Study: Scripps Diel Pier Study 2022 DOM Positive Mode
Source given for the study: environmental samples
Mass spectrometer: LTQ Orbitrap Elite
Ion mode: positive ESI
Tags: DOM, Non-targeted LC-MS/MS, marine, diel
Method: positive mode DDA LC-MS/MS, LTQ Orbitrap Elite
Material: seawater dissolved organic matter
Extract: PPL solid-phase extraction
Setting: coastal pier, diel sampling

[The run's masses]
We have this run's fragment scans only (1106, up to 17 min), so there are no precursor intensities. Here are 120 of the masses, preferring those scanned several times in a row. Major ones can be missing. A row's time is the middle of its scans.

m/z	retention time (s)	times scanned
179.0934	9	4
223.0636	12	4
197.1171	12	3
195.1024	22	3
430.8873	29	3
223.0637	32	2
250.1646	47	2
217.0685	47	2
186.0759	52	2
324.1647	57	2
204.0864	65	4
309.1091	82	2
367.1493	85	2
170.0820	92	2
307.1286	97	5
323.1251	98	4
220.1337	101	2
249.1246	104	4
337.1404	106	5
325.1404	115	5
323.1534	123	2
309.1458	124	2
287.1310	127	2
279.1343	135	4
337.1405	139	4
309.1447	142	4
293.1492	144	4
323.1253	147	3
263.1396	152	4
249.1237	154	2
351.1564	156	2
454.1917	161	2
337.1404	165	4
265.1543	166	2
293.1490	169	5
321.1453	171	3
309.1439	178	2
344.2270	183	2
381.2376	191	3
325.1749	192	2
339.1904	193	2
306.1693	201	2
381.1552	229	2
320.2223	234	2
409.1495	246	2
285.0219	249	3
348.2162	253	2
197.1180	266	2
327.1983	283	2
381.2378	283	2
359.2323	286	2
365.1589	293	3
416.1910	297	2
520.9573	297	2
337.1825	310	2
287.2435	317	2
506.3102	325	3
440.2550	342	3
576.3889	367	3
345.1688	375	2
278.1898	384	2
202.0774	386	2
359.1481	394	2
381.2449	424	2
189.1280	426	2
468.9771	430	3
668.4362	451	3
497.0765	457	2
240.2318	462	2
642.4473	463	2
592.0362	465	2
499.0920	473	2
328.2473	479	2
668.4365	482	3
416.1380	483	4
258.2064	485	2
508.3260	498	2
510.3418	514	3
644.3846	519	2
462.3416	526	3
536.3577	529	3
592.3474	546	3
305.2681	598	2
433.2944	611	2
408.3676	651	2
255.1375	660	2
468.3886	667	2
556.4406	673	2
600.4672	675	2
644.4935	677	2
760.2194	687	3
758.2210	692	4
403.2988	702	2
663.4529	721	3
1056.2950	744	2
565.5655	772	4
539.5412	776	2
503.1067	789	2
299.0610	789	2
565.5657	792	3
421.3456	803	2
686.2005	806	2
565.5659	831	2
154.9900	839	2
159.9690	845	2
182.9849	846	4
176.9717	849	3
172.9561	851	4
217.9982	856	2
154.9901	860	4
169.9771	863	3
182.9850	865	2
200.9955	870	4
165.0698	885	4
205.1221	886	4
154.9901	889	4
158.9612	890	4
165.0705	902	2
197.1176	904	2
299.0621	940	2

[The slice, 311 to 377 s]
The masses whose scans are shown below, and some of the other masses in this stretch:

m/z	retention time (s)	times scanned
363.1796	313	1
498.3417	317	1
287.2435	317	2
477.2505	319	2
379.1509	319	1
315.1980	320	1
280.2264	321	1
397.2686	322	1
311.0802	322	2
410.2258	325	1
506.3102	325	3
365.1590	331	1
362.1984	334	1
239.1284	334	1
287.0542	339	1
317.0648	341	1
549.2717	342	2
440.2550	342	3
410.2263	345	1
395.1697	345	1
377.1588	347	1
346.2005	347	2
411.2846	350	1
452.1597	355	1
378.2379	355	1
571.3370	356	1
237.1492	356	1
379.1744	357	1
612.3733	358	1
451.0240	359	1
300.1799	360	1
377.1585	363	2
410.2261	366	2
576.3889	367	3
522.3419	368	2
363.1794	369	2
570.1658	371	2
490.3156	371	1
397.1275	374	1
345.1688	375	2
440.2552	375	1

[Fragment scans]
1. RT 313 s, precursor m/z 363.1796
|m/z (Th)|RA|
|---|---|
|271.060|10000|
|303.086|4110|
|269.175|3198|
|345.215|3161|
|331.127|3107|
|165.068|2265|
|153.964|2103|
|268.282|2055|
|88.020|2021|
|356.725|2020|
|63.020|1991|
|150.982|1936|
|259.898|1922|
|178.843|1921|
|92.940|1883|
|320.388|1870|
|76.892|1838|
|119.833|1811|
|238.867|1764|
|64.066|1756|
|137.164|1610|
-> Best ion formula, uncertain: C20H27O6+. A better scan would help confirm this.

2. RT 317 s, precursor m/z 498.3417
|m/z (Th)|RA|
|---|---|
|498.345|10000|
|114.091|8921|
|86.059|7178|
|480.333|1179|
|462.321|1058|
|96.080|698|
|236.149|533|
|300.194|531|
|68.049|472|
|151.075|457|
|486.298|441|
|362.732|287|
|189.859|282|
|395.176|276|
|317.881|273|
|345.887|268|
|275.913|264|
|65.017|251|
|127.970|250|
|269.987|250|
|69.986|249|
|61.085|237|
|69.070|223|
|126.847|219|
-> Formula candidates: C27H48NO7+ 0.94. The first would be C27H47NO7 as [M+H]+. Assuming C27H48NO7+: assigned ions: 236.149 C10H22NO5+, 151.075 C9H11O2+, 114.091 C6H12NO+, 96.080 C6H10N+, 86.059 C4H8NO+, 68.049 C4H6N+.

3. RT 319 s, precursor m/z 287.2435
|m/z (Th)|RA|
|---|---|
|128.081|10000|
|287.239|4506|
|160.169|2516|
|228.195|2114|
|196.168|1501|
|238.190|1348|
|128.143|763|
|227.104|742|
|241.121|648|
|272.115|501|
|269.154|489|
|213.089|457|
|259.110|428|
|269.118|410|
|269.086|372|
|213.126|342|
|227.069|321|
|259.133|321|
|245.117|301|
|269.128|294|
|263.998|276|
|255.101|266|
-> Likely formula C14H30N4O2 ([M+H]+, ion C14H31N4O2+). Confidence 0.93.
Fragment ions:
- 287.239: precursor
- 238.190: C13H24N3O+
- 228.195: C13H26NO2+
- 196.168: C12H22NO+
- 160.169: C9H22NO+
- 128.143: C8H18N+
- 128.081: C5H10N3O+

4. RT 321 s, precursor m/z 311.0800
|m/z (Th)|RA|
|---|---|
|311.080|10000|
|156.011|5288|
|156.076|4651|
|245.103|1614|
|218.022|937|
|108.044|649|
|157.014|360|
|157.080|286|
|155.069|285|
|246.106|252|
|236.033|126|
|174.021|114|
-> C12H14N4O4S, seen as [M+H]+. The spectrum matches Sulfadimethoxine, COc1cc(NS(=O)(=O)c2ccc(N)cc2)nc(OC)n1 (MSI level 2). Class: Benzenoids > Benzene and substituted derivatives.
Fragment ions:
- 311.080: precursor
- 245.103: C12H13N4O2+
- 218.022: C6H8N3O4S+
- 156.076: C6H10N3O2+
- 156.011: C6H6NO2S+
- 108.044: C6H6NO+

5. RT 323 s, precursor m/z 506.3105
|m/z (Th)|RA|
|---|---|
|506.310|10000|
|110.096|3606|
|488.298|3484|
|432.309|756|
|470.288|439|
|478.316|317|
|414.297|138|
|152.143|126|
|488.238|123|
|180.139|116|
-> Best ion formula, uncertain: C28H44NO7+. Confidence 0.61.
Fragment ions:
- 506.310: precursor
- 488.298: C28H42NO6+
- 470.288: C28H40NO5+
- 432.309: C26H42NO4+
- 110.096: C7H12N+

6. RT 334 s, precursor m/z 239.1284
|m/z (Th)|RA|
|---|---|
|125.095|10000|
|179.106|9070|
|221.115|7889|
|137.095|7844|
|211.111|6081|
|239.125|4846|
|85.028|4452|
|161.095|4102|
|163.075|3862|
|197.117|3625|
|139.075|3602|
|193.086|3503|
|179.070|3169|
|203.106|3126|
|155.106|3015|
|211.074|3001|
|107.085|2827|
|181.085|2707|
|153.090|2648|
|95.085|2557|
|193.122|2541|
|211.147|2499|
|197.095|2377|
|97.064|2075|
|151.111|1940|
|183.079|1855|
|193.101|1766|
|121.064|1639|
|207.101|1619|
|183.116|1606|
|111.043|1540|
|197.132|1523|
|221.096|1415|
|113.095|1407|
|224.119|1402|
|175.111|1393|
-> Likely formula C13H18O4 ([M+H]+, ion C13H19O4+). Confidence 0.98.
Fragment ions:
- 239.125: precursor
- 221.115: C13H17O3+
- 207.101: C12H15O3+
- 203.106: C13H15O2+
- 197.117: C11H17O3+
- 193.122: C12H17O2+
- 193.086: C11H13O3+
- 181.085: C10H13O3+
- 179.106: C11H15O2+
- 179.070: C10H11O3+
- 175.111: C12H15O+
- 163.075: C10H11O2+
- 161.095: C11H13O+
- 155.106: C9H15O2+
- 153.090: C9H13O2+
- 151.111: C10H15O+
- 139.075: C8H11O2+
- 137.095: C9H13O+
- 125.095: C8H13O+
- 121.064: C8H9O+
- 113.095: C7H13O+
- 111.043: C6H7O2+
- 107.085: C8H11+
- 97.064: C6H9O+
- 95.085: C7H11+
- 85.028: C4H5O2+

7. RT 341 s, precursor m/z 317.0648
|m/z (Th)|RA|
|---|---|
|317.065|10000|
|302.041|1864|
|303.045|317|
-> Ion formula C16H13O7+; adduct and structure open. Confidence 1.00. Class: Flavonoids.
Fragment ions:
- 317.065: precursor
- 302.041: C15H10O7+•

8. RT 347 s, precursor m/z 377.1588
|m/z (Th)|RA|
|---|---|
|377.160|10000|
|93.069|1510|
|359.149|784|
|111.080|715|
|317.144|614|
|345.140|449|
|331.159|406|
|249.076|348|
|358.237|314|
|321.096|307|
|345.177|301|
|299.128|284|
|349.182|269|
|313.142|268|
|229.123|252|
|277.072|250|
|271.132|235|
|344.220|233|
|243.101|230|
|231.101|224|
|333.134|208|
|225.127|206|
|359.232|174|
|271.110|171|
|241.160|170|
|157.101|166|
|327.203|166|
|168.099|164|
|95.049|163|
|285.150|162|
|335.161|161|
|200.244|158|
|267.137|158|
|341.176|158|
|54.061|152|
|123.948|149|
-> Neutral losses: C4H8 to 321.096, CH2O2 + H2O to 313.142, C6H10O4 to 231.101. Low-mass fragments fit 157.101 C12H13+, 111.080 C7H11O+, 95.049 C6H7O+, 93.069 C7H9+.

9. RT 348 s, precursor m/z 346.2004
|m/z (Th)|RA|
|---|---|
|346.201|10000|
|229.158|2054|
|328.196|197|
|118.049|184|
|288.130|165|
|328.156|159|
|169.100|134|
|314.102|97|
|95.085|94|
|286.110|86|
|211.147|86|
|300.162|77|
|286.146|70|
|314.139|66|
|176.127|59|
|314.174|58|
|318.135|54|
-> Ion formula C20H28NO4+; adduct and structure open. Confidence 1.00.
Fragment ions:
- 346.201: precursor
- 229.158: C16H21O+
- 211.147: C16H19+
- 169.100: C13H13+
- 118.049: C4H8NO3+
- 95.085: C7H11+

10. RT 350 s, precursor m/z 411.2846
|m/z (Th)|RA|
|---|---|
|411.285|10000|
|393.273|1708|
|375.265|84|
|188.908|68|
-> Ion formula C22H39N2O5+; adduct and structure open. Confidence 0.98.
Fragment ions:
- 411.285: precursor
- 393.273: C22H37N2O4+

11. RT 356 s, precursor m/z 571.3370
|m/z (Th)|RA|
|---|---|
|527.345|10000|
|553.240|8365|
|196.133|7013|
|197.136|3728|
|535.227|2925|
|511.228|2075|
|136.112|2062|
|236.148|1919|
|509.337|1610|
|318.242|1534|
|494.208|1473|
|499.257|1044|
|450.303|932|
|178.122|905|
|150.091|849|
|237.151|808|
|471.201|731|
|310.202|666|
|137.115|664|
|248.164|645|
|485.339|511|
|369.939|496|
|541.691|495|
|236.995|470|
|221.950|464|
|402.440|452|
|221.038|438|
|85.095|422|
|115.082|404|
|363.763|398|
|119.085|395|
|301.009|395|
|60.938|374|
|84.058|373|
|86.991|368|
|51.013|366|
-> Neutral losses: CO2 to 527.345. Low-mass fragments fit 150.091 C9H12NO+, 136.112 C9H14N+.

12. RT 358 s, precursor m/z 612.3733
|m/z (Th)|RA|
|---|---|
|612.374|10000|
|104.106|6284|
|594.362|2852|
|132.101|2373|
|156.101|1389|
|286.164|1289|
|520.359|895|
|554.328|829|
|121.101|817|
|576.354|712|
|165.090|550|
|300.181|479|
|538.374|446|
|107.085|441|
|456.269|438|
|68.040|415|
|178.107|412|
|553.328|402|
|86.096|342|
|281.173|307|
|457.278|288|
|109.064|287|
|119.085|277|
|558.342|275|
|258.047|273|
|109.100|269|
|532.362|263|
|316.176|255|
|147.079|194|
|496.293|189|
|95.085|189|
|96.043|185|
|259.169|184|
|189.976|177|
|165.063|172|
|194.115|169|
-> Best ion formula, uncertain: C32H54NO10+. Confidence 0.56.
Fragment ions:
- 612.374: precursor
- 594.362: C32H52NO9+
- 558.342: C32H48NO7+
- 532.362: C31H50NO6+
- 457.278: C24H41O8+
- 286.164: C14H24NO5+
- 281.173: C16H25O4+
- 178.107: C7H16NO4+
- 165.090: C10H13O2+
- 156.101: C8H14NO2+
- 132.101: C6H14NO2+
- 121.101: C9H13+
- 119.085: C9H11+
- 109.100: C8H13+
- 109.064: C7H9O+
- 107.085: C8H11+
- 104.106: C5H14NO+
- 86.096: C5H12N+

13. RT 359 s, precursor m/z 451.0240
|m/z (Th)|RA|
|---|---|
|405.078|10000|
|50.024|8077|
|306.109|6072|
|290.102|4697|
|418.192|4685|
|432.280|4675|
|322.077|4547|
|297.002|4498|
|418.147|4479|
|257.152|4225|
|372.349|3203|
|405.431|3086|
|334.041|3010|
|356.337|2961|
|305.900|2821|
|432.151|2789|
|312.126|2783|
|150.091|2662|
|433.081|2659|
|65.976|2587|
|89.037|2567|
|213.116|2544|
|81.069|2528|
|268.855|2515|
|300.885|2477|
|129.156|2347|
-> Low-mass fragments fit 150.091 C9H12NO+, 81.069 C6H9+.

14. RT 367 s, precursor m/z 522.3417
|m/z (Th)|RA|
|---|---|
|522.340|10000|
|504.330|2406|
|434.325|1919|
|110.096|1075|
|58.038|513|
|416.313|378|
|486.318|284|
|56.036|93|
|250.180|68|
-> Best ion formula, uncertain: C29H48NO7+. Confidence 0.70.
Fragment ions:
- 522.340: precursor
- 504.330: C29H46NO6+
- 486.318: C29H44NO5+
- 434.325: C26H44NO4+
- 416.313: C26H42NO3+
- 110.096: C7H12N+

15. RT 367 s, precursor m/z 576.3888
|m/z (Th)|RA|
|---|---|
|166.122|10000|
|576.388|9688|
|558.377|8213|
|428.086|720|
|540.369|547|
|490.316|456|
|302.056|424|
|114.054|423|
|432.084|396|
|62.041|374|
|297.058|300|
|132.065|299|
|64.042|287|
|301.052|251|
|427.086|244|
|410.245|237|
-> Best ion formula, uncertain: C33H54NO7+. Confidence 0.76.
Fragment ions:
- 576.388: precursor
- 558.377: C33H52NO6+
- 166.122: C10H16NO+
- 114.054: C5H8NO2+

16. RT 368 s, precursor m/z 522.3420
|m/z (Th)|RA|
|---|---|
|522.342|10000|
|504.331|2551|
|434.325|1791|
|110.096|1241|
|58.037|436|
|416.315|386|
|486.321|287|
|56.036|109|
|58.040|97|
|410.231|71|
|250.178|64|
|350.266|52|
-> Best ion formula, uncertain: C29H48NO7+. Confidence 0.70.
Fragment ions:
- 522.342: precursor
- 504.331: C29H46NO6+
- 434.325: C26H44NO4+
- 416.315: C26H42NO3+
- 110.096: C7H12N+

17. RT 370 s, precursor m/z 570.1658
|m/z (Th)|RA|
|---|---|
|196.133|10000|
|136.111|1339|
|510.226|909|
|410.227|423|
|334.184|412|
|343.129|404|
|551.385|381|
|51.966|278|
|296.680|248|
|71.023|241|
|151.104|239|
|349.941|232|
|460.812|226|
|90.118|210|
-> Best ion formula, uncertain: C21H32NO17+. Confidence 0.90. Class: Carboxylic acids and derivatives. A better scan would help confirm this.
Fragment ions:
- 334.184: C15H28NO7+
- 196.133: C11H18NO2+

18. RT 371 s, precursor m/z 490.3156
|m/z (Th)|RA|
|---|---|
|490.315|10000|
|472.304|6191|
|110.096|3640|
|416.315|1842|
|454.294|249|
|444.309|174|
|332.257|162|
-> Ion formula C28H44NO6+; adduct and structure open. Confidence 1.00.
Fragment ions:
- 490.315: precursor
- 472.304: C28H42NO5+
- 454.294: C28H40NO4+
- 416.315: C26H42NO3+
- 110.096: C7H12N+

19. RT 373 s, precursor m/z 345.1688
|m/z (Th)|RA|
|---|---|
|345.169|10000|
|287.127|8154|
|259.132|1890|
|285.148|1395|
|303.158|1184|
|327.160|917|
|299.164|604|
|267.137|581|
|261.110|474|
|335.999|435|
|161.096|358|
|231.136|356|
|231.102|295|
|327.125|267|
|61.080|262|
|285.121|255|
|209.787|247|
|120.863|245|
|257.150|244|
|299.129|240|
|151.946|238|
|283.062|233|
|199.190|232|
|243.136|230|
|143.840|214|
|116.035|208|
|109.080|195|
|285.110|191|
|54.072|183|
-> Likely formula C20H24O5 ([M+H]+, ion C20H25O5+). Confidence 0.79.
Fragment ions:
- 345.169: precursor
- 303.158: C18H23O4+
- 299.164: C19H23O3+
- 287.127: C17H19O4+
- 285.148: C18H21O3+
- 267.137: C18H19O2+
- 261.110: C15H17O4+
- 259.132: C16H19O3+

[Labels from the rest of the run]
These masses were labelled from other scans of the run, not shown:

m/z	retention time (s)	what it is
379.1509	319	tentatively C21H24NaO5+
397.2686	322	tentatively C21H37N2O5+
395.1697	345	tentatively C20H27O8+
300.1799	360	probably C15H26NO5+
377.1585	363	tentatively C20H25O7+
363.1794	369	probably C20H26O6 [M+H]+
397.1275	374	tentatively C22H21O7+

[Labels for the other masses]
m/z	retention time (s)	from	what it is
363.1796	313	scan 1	tentatively C20H27O6+
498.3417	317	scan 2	no label
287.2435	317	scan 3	probably C14H30N4O2 [M+H]+
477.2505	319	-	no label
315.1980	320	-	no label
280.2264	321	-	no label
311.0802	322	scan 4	putatively Sulfadimethoxine, C12H14N4O4S [M+H]+, often an added standard
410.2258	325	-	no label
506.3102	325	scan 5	tentatively C28H44NO7+
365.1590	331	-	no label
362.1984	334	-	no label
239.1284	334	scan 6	probably C13H18O4 [M+H]+
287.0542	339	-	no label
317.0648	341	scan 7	C16H13O7+
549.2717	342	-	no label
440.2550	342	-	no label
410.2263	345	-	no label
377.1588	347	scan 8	no label
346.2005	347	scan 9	C20H28NO4+
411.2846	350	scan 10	C22H39N2O5+
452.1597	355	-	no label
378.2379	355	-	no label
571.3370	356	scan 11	no label
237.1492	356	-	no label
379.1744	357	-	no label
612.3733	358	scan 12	tentatively C32H54NO10+
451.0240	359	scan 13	no label
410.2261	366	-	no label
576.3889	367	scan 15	tentatively C33H54NO7+
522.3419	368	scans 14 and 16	tentatively C29H48NO7+
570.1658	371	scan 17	tentatively C21H32NO17+
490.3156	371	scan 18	C28H44NO6+
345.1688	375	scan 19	probably C20H24O5 [M+H]+
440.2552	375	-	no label